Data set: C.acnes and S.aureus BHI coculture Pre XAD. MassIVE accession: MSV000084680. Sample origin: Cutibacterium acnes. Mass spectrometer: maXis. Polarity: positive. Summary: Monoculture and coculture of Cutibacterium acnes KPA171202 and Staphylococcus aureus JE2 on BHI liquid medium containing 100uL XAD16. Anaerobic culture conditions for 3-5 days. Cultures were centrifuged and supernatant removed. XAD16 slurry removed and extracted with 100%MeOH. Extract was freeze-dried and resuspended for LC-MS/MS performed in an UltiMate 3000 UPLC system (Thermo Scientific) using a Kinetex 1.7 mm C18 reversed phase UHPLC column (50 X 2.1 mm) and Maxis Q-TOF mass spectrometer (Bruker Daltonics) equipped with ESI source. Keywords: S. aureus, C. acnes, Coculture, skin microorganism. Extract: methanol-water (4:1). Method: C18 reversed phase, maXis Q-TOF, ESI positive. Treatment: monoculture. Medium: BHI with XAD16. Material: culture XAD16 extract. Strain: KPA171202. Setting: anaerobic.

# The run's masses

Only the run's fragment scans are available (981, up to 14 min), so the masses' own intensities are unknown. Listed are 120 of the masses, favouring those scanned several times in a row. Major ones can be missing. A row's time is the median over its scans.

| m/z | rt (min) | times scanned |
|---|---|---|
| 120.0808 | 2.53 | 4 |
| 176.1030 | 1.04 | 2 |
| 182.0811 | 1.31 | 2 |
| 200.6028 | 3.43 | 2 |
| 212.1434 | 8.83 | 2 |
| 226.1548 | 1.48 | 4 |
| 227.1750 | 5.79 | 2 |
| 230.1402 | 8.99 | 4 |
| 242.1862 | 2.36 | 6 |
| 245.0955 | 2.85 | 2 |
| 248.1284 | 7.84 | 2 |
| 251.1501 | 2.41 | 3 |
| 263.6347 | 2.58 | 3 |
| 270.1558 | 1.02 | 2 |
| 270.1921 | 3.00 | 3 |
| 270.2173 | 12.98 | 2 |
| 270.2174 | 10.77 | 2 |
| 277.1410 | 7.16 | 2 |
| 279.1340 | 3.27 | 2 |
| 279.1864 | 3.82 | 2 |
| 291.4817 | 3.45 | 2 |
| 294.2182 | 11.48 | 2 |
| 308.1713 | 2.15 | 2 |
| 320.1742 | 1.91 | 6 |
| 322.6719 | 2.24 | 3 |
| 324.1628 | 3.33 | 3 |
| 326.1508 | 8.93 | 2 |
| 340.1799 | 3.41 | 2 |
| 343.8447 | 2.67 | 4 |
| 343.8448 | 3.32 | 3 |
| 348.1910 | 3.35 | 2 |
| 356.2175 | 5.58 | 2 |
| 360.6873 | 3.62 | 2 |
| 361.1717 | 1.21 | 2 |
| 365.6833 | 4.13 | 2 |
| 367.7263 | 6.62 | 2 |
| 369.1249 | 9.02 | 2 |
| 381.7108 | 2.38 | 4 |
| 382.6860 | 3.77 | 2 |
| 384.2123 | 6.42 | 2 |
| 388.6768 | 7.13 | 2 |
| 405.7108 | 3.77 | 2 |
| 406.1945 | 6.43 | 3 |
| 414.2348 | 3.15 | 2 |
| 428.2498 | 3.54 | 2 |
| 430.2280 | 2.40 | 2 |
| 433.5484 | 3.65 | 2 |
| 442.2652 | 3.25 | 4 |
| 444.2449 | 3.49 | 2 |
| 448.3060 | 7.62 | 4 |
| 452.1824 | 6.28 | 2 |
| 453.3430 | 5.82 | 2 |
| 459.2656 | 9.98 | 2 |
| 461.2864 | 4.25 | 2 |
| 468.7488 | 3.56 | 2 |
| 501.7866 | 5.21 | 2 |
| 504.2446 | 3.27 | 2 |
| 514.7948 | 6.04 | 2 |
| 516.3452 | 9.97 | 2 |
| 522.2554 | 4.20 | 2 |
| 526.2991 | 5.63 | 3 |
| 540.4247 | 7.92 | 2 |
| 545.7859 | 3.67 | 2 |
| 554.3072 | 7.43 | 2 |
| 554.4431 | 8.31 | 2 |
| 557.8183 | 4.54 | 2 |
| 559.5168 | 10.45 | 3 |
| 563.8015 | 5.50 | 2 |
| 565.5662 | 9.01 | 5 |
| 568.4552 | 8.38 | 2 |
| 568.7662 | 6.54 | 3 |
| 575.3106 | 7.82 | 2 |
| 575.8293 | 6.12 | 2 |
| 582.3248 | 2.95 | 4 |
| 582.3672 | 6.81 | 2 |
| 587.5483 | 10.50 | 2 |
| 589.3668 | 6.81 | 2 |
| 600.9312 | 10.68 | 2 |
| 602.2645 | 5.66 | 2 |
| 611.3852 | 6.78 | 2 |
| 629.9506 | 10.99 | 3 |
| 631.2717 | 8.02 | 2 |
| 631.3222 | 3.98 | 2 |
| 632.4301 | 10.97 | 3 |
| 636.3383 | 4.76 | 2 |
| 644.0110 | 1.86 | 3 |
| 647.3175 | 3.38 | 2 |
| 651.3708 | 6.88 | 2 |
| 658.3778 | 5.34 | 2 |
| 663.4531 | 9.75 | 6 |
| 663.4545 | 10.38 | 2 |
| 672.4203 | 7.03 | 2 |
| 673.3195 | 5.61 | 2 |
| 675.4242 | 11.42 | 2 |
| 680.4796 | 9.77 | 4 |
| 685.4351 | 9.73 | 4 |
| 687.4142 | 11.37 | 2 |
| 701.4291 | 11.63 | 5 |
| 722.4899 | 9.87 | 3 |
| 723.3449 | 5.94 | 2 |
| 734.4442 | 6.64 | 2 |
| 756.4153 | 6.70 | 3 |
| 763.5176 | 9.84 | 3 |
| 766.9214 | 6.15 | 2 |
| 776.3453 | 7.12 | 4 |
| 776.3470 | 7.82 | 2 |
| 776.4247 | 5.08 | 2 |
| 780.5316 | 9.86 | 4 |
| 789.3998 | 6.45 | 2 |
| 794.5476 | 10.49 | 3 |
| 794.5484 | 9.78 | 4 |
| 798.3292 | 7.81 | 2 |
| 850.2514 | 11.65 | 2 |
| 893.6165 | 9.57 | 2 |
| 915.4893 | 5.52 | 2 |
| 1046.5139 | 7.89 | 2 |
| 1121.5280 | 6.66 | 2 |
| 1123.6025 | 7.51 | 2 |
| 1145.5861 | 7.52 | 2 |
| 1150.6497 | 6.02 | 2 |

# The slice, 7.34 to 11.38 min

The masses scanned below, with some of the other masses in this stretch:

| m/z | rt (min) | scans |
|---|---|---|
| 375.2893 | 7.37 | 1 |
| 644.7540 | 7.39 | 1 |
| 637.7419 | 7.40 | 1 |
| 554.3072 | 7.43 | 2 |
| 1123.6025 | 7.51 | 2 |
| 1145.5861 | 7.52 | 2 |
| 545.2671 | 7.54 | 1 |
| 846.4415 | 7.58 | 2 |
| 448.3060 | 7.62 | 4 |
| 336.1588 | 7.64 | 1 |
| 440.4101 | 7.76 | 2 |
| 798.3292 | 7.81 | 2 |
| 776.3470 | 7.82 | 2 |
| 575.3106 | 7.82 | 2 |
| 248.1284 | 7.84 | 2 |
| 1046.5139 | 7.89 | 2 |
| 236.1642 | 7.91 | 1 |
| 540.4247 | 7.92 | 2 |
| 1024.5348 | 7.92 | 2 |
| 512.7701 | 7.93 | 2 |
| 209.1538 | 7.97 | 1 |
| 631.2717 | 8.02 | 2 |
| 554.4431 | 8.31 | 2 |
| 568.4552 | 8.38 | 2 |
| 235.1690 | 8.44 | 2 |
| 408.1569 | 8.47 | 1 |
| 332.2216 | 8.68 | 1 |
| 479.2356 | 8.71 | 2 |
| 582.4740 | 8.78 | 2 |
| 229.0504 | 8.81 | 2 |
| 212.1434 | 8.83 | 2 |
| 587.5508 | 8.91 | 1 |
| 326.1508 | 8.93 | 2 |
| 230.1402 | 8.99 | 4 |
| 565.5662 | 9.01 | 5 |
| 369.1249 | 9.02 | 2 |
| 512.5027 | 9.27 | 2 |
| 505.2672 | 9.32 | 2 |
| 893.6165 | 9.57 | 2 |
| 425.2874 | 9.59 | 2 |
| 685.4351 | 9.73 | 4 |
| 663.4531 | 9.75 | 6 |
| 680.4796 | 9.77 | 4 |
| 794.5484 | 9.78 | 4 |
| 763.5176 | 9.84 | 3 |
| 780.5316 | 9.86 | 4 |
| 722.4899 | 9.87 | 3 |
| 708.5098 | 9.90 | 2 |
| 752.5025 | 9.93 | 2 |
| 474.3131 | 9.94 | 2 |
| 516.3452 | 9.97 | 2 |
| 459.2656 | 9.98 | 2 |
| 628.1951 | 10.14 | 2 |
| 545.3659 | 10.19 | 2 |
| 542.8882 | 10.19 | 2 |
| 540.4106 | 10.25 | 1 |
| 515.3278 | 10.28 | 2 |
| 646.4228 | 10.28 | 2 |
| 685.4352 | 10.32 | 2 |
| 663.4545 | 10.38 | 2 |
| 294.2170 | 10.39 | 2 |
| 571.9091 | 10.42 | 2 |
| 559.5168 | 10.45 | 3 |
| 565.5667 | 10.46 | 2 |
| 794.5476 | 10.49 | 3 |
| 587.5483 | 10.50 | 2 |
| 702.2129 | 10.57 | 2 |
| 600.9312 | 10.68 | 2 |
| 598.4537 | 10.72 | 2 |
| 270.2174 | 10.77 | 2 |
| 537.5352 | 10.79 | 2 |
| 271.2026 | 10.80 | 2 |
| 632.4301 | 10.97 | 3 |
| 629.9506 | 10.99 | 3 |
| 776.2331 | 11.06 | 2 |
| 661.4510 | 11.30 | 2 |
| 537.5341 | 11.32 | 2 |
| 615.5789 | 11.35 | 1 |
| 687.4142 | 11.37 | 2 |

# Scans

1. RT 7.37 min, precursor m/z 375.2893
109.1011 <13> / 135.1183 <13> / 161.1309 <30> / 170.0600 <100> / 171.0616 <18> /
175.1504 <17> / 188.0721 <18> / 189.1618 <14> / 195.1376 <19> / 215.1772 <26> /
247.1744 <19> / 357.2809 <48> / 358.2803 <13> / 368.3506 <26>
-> Best ion formula, uncertain: C24H39O3+. Some main peaks are unassigned, so the spectrum may be mixed.

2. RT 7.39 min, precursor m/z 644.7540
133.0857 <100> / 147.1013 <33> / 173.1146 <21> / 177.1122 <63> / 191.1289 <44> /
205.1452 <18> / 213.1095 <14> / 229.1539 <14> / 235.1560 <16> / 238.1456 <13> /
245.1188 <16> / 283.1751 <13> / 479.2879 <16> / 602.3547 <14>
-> Low-mass fragments fit 147.1013 C7H15O3+, 133.0857 C6H13O3+. Formula: undetermined. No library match.

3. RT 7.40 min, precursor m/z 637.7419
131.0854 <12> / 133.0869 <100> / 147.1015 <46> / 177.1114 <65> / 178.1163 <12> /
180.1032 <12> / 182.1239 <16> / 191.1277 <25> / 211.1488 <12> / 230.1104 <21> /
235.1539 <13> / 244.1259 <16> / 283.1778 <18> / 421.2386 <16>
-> Low-mass fragments fit 147.1015 C7H15O3+, 131.0854 C10H11+. Formula: undetermined. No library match.

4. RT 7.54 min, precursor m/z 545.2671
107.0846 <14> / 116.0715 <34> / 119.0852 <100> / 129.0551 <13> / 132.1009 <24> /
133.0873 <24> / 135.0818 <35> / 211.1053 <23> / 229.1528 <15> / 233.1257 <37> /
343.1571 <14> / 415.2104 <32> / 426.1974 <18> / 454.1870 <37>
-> Low-mass fragments fit 129.0551 C6H9O3+, 119.0852 C9H11+. Formula: undetermined. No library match.

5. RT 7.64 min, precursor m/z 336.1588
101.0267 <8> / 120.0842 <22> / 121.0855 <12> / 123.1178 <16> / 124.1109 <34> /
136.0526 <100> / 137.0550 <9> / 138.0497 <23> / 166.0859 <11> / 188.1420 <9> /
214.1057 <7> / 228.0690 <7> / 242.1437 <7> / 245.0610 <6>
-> Low-mass fragments fit 121.0855 C5H13O3+. Formula: undetermined. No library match.

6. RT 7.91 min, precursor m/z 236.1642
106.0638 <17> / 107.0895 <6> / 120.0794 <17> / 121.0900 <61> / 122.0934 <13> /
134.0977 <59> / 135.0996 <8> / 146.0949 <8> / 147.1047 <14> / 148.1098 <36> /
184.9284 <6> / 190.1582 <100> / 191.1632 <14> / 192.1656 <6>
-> Best ion formula, uncertain: C14H22NO2+. The call may need more than this one scan.

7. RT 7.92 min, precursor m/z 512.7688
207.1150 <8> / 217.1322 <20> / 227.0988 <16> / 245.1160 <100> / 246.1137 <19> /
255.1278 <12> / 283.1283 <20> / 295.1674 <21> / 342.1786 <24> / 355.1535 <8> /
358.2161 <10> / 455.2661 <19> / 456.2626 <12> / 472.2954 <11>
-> Formula: undetermined. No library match.

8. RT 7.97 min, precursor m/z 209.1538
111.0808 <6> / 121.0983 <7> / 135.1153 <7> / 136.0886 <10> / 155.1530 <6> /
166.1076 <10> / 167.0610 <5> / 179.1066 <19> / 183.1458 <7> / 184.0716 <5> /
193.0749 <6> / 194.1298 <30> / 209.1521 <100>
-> Best ion formula, uncertain: C13H21O2+.
Annotated peaks:
111.0808 = C7H11O+
136.0886 = C9H12O+•
179.1066 = C11H15O2+
194.1298 = C12H18O2+•
209.1521 = C13H21O2+ precursor

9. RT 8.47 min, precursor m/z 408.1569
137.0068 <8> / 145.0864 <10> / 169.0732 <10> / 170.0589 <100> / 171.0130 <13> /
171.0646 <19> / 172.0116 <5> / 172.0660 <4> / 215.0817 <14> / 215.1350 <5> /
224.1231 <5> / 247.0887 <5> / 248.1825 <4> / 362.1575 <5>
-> Best ion formula, uncertain: C22H22N3O5+. A better scan would help confirm this.
Annotated peaks:
145.0864 = C7H13O3+
169.0732 = C8H11NO3+•
170.0589 = C11H8NO+
215.0817 = C12H11N2O2+

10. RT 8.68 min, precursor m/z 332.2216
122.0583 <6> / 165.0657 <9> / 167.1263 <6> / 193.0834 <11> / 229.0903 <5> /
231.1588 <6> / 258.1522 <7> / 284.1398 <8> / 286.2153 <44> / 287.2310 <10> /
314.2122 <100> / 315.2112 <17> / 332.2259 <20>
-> Composition C20H30NO3+; not identified further. A better scan would help confirm this.
Annotated peaks:
286.2153 = C19H28NO+
314.2122 = C20H28NO2+

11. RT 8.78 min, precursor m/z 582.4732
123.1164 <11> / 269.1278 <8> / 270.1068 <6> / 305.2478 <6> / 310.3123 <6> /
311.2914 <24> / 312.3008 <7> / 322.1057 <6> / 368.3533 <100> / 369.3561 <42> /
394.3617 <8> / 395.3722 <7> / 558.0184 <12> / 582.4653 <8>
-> Best ion formula, uncertain: C34H64NO6+. A better scan would help confirm this.
Annotated peaks:
123.1164 = C9H15+
305.2478 = C20H33O2+
368.3533 = C23H46NO2+
582.4653 = C34H64NO6+ precursor

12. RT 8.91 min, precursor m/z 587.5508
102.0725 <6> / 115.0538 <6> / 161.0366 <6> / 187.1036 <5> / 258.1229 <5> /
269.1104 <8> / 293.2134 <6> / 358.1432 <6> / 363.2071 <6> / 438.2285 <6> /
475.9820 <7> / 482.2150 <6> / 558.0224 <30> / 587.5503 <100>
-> Best ion formula, uncertain: C36H72N2NaO2+. Another ion of the same compound would help confirm this.

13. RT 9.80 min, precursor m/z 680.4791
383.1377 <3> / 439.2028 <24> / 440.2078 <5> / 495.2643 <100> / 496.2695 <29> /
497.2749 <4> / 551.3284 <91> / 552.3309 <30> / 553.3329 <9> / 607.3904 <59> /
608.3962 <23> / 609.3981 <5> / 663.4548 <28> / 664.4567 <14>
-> [M+NH4]+ of C42H63O4P, probably Tris(2,4-di-tert-butylphenyl)phosphate, CC(C)(C)c1ccc(OP(=O)(Oc2ccc(C(C)(C)C)cc2C(C)(C)C)Oc2ccc(C(C)(C)C)cc2C(C)(C)C)c(C(C)(C)C)c1.
Ranked candidates for C42H63O4P [M+NH4]+:
80% Tris(2,4-di-tert-butylphenyl)phosphate, CC(C)(C)c1ccc(OP(=O)(Oc2ccc(C(C)(C)C)cc2C(C)(C)C)Oc2ccc(C(C)(C)C)cc2C(C)(C)C)c(C(C)(C)C)c1
20% other
Annotated peaks:
439.2028 = C26H32O4P+
495.2643 = C30H40O4P+
551.3284 = C34H48O4P+
607.3904 = C38H56O4P+
663.4548 = C42H64O4P+

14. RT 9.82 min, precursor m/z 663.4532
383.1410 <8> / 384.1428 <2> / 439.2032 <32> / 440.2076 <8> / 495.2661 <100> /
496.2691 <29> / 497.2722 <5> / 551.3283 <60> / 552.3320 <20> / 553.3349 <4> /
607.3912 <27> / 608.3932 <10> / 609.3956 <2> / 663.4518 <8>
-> Elutes with scan 13, and together they fit one molecule, C42H63O4P, as [M+NH4]+ there and [M+H]+ here. Neutral formula C42H63O4P ([M+H]+); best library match Tris(2,4-di-tert-butylphenyl)phosphate, SMILES CC(C)(C)c1ccc(OP(=O)(Oc2ccc(C(C)(C)C)cc2C(C)(C)C)Oc2ccc(C(C)(C)C)cc2C(C)(C)C)c(C(C)(C)C)c1.
Annotated peaks:
383.1410 = C22H24O4P+
439.2032 = C26H32O4P+
495.2661 = C30H40O4P+
551.3283 = C34H48O4P+
607.3912 = C38H56O4P+
663.4518 = C42H64O4P+ precursor

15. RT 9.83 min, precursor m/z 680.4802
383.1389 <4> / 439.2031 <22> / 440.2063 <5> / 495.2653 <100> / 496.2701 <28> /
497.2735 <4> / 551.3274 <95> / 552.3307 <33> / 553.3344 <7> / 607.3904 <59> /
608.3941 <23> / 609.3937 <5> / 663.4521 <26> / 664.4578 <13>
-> [M+NH4]+ of C42H63O4P, probably Tris(2,4-di-tert-butylphenyl)phosphate, CC(C)(C)c1ccc(OP(=O)(Oc2ccc(C(C)(C)C)cc2C(C)(C)C)Oc2ccc(C(C)(C)C)cc2C(C)(C)C)c(C(C)(C)C)c1.
Ranked candidates for C42H63O4P [M+NH4]+:
80% Tris(2,4-di-tert-butylphenyl)phosphate, CC(C)(C)c1ccc(OP(=O)(Oc2ccc(C(C)(C)C)cc2C(C)(C)C)Oc2ccc(C(C)(C)C)cc2C(C)(C)C)c(C(C)(C)C)c1
20% other
Annotated peaks:
383.1389 = C22H24O4P+
439.2031 = C26H32O4P+
495.2653 = C30H40O4P+
551.3274 = C34H48O4P+
607.3904 = C38H56O4P+
663.4521 = C42H64O4P+

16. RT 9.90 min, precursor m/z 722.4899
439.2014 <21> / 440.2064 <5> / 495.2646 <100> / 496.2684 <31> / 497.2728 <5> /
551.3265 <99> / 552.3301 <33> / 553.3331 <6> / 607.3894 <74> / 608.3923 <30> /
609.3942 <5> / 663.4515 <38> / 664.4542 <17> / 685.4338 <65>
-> Ranked ion formulas (unconfirmed): C44H69NO5P+ 0.08. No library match.

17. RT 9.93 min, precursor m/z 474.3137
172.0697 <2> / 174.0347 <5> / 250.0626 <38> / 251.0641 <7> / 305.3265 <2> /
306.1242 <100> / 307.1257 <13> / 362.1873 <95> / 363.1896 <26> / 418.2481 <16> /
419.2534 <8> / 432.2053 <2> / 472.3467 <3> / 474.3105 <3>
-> Best ion formula, uncertain: C28H45NO3P+. Class: Benzene and substituted derivatives.
Ranked candidates for C28H44NO3P [M+H]+:
18% CC(C)(C)c1ccc(OP(N)(=O)Oc2ccc(C(C)(C)C)cc2C(C)(C)C)c(C(C)(C)C)c1 (in silico)
82% other
Annotated peaks:
250.0626 = C12H13NO3P+
306.1242 = C16H21NO3P+
362.1873 = C20H29NO3P+
474.3105 = C28H45NO3P+ precursor

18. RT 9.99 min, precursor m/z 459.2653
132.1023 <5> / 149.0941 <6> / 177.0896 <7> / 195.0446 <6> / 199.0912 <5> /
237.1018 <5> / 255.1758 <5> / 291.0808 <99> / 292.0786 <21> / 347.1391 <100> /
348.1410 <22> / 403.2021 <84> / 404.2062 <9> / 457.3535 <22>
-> Mass differences fit C4H8 to 403.2021. Low-mass fragments fit 132.1023 C6H14NO2+. Formula: undetermined. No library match.

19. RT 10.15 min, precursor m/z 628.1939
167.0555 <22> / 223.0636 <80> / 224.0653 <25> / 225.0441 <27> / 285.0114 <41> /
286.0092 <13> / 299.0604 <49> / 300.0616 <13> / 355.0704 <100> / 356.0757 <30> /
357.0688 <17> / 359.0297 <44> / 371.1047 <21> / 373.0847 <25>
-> Likely siloxane background ion.

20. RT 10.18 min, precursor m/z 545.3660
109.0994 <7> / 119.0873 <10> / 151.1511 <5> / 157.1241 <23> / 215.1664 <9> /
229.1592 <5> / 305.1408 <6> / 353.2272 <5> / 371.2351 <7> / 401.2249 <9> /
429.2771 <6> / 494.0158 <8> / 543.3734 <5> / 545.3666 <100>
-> Best ion formula, uncertain: C27H54NaO9+. Another ion of the same compound would help confirm this.

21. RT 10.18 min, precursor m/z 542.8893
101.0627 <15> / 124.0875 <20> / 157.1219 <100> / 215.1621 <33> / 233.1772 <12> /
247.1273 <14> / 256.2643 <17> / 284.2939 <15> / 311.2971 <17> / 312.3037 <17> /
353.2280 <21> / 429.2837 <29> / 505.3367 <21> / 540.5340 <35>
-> Low-mass fragments fit 157.1219 C9H17O2+. Formula: undetermined. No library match.

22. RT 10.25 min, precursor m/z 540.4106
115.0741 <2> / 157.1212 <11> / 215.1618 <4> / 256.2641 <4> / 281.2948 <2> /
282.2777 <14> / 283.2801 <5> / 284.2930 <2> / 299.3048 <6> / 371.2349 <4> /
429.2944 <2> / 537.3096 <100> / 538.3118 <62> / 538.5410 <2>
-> Best ion formula, uncertain: C27H58NO9+. Some main peaks are unassigned, so the spectrum may be mixed.

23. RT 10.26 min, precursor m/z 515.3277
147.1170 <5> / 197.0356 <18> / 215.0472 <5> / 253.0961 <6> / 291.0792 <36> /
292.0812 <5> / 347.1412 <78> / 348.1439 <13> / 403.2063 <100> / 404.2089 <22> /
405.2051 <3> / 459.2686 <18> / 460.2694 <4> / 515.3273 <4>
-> Ion C31H48O4P+, likely [M+H]+ of C31H47O4P; structure open.

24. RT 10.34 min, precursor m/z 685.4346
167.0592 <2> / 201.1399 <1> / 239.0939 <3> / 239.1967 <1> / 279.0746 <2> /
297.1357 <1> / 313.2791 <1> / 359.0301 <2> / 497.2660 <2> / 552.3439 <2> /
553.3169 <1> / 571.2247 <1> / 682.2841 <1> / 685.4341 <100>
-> Best ion formula, uncertain: C42H63NaO4P+. Another ion of the same compound would help confirm this.

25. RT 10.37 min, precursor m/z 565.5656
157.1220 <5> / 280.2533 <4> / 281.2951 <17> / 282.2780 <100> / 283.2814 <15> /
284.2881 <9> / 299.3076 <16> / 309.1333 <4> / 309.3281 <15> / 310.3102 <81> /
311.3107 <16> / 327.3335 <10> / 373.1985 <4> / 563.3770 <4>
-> Likely N-[2-(hexadecanoylamino)ethyl]octadecanamide, CCCCCCCCCCCCCCCCCC(=O)NCCNC(=O)CCCCCCCCCCCCCCC or a close isomer (C36H72N2O2, [M+H]+). Class: Fatty Acyls. A better scan would help confirm this.
Annotated peaks:
157.1220 = C9H17O2+
281.2951 = C18H37N2+
282.2780 = C18H36NO+
310.3102 = C20H40NO+

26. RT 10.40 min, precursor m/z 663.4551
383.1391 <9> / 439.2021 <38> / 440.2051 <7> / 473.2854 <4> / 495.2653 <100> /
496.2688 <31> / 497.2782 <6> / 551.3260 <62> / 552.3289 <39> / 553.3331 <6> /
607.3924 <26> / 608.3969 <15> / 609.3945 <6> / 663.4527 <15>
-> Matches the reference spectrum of Tris(2,4-di-tert-butylphenyl)phosphate. Formula C42H63O4P, ion [M+H]+, structure CC(C)(C)c1ccc(OP(=O)(Oc2ccc(C(C)(C)C)cc2C(C)(C)C)Oc2ccc(C(C)(C)C)cc2C(C)(C)C)c(C(C)(C)C)c1.
Annotated peaks:
383.1391 = C22H24O4P+
439.2021 = C26H32O4P+
495.2653 = C30H40O4P+
551.3260 = C34H48O4P+
607.3924 = C38H56O4P+
608.3969 = C38H57O4P+•
663.4527 = C42H64O4P+ precursor

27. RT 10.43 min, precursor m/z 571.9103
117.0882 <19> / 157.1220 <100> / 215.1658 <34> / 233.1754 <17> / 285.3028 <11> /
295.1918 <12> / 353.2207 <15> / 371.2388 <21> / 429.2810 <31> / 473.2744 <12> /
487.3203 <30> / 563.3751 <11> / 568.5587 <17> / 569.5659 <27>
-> Low-mass fragments fit 157.1220 C9H17O2+. Formula: undetermined. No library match.

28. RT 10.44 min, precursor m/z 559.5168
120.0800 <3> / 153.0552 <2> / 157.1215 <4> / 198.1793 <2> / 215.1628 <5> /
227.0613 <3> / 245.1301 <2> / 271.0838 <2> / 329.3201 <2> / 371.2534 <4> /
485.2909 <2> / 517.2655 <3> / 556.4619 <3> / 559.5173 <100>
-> Best ion formula, uncertain: C34H68N2NaO2+. Another ion of the same compound would help confirm this.

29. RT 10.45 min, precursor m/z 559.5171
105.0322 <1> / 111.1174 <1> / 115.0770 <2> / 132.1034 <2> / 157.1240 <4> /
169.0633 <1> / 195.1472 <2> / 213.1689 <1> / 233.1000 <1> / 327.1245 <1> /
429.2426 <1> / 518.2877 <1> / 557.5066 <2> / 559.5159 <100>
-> Best ion formula, uncertain: C34H68N2NaO2+. Another ion of the same compound would help confirm this.

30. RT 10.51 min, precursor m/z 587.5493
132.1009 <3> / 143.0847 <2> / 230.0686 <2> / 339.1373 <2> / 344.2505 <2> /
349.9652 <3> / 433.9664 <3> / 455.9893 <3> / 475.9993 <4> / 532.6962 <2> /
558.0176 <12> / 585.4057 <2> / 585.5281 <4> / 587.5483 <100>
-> Appears at about the same time as scan 25, and the two masses fit one molecule, C36H72N2O2, as [M+H]+ there and [M+Na]+ here. That would make the ion C36H72N2NaO2+.

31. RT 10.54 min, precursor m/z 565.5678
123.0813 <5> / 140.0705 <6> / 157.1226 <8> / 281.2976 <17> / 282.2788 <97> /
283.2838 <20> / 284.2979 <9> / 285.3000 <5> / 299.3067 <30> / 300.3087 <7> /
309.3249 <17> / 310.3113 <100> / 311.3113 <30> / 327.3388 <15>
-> [M+H]+ of C36H72N2O2; a weak lead is N-[2-(hexadecanoylamino)ethyl]octadecanamide, CCCCCCCCCCCCCCCCCC(=O)NCCNC(=O)CCCCCCCCCCCCCCC or something close to it. A better scan would help confirm this.
Annotated peaks:
123.0813 = C8H11O+
140.0705 = C7H10NO2+
157.1226 = C9H17O2+
282.2788 = C18H36NO+
310.3113 = C20H40NO+

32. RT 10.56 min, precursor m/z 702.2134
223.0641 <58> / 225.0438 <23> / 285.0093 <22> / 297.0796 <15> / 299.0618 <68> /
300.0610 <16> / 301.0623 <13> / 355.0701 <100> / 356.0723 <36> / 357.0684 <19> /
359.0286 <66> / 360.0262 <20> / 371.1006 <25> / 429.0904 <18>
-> Likely siloxane background ion.

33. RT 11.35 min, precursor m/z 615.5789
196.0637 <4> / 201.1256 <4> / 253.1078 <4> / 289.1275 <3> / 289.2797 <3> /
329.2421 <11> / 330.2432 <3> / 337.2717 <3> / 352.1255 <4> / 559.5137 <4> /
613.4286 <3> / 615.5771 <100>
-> Best ion formula, uncertain: C38H76N2NaO2+. Another ion of the same compound would help confirm this.

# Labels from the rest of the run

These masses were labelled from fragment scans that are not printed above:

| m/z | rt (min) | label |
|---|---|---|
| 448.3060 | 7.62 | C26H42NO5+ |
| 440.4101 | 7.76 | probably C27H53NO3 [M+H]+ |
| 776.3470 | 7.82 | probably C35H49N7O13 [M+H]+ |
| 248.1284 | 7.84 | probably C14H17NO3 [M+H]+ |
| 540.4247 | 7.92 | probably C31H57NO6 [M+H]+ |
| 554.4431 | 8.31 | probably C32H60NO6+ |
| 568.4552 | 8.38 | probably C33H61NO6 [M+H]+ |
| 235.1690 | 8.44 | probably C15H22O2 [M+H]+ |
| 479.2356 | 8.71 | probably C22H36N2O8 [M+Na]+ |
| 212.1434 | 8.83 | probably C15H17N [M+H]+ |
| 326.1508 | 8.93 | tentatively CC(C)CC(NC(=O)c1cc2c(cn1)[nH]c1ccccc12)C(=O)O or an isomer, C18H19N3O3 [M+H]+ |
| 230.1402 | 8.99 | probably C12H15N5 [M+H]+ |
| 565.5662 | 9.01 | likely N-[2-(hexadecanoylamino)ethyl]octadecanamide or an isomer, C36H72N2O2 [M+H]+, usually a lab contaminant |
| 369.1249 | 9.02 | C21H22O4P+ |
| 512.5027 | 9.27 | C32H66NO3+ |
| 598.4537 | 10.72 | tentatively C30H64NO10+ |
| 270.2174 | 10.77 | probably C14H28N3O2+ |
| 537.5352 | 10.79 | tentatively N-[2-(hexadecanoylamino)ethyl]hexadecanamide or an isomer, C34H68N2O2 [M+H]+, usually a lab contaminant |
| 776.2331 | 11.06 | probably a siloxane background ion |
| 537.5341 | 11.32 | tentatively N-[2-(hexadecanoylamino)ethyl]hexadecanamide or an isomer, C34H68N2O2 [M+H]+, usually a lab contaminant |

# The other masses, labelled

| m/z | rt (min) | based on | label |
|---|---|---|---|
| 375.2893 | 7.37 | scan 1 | tentatively C24H39O3+ (the spectrum may be mixed) |
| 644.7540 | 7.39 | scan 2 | unknown |
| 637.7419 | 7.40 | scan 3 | unknown |
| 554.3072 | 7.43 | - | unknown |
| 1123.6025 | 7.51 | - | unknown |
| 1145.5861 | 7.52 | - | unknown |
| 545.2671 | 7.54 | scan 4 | unknown |
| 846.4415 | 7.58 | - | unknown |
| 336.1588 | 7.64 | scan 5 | unknown |
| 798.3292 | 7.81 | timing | probably [M+Na]+ of the molecule that gives 776.3470 (C35H49N7O13) |
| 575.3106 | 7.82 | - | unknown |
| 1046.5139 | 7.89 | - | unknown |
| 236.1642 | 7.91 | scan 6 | tentatively C14H22NO2+ |
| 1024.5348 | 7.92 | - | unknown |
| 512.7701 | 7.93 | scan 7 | unknown |
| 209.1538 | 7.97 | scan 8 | tentatively C13H21O2+ |
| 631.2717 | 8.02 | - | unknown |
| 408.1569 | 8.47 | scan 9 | tentatively C22H22N3O5+ |
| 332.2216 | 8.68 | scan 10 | probably C20H30NO3+ |
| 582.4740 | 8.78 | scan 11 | tentatively C34H64NO6+ |
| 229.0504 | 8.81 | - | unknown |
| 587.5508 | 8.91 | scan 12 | tentatively C36H72N2NaO2+ |
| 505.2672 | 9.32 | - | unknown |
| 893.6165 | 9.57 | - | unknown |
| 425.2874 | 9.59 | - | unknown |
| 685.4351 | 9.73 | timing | probably [M+Na]+ of the molecule that gives 663.4531 (putatively Tris(2,4-di-tert-butylphenyl)phosphate), usually a lab contaminant |
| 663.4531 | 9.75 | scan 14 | putatively Tris(2,4-di-tert-butylphenyl)phosphate, C42H63O4P [M+H]+, usually a lab contaminant |
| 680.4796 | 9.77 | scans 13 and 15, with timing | probably [M+NH4]+ of the molecule that gives 663.4531 (putatively Tris(2,4-di-tert-butylphenyl)phosphate), usually a lab contaminant |
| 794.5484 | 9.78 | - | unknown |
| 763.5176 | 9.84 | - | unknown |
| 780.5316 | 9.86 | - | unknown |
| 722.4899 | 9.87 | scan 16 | unknown |
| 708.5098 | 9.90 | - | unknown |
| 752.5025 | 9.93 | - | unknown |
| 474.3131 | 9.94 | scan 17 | tentatively C28H45NO3P+ |
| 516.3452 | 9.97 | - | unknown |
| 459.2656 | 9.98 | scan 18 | unknown |
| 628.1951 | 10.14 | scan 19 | probably a siloxane background ion |
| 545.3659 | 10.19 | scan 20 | tentatively C27H54NaO9+ |
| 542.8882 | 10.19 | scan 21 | unknown |
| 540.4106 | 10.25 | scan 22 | tentatively C27H58NO9+ (the spectrum may be mixed) |
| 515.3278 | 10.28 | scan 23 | probably C31H47O4P [M+H]+ |
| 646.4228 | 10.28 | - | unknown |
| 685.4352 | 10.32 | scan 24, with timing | probably [M+Na]+ of the molecule that gives 663.4545 (putatively Tris(2,4-di-tert-butylphenyl)phosphate), usually a lab contaminant |
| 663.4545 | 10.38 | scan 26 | putatively Tris(2,4-di-tert-butylphenyl)phosphate, C42H63O4P [M+H]+, usually a lab contaminant |
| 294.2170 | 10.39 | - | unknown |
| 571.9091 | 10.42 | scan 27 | unknown |
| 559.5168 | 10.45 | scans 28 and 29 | tentatively C34H68N2NaO2+ |
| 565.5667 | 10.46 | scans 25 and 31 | likely N-[2-(hexadecanoylamino)ethyl]octadecanamide or an isomer, C36H72N2O2 [M+H]+, usually a lab contaminant |
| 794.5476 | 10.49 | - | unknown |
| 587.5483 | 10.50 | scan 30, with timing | probably [M+Na]+ of the molecule that gives 565.5667 (likely N-[2-(hexadecanoylamino)ethyl]octadecanamide or an isomer), usually a lab contaminant |
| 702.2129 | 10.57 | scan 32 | probably a siloxane background ion |
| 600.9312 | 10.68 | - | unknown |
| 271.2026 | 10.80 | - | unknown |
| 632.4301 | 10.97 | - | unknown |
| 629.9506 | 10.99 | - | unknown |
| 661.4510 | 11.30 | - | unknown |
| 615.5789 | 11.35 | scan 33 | tentatively C38H76N2NaO2+ |
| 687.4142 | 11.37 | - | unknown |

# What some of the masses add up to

- At 7.82 min, 2 masses probably come from one molecule, C35H49N7O13: 776.3470 [M+H]+ and 798.3292 [M+Na]+.
- At 9.75 min, 3 masses probably come from one molecule, putatively Tris(2,4-di-tert-butylphenyl)phosphate (C42H63O4P), usually a lab contaminant: 663.4531 [M+H]+, 685.4351 [M+Na]+ and 680.4796 [M+NH4]+.
- At 10.38 min, 2 masses probably come from one molecule, putatively Tris(2,4-di-tert-butylphenyl)phosphate (C42H63O4P), usually a lab contaminant: 663.4545 [M+H]+ and 685.4352 [M+Na]+.
- At 10.46 min, 2 masses probably come from one molecule, likely N-[2-(hexadecanoylamino)ethyl]octadecanamide or an isomer (C36H72N2O2), usually a lab contaminant: 565.5667 [M+H]+ and 587.5483 [M+Na]+.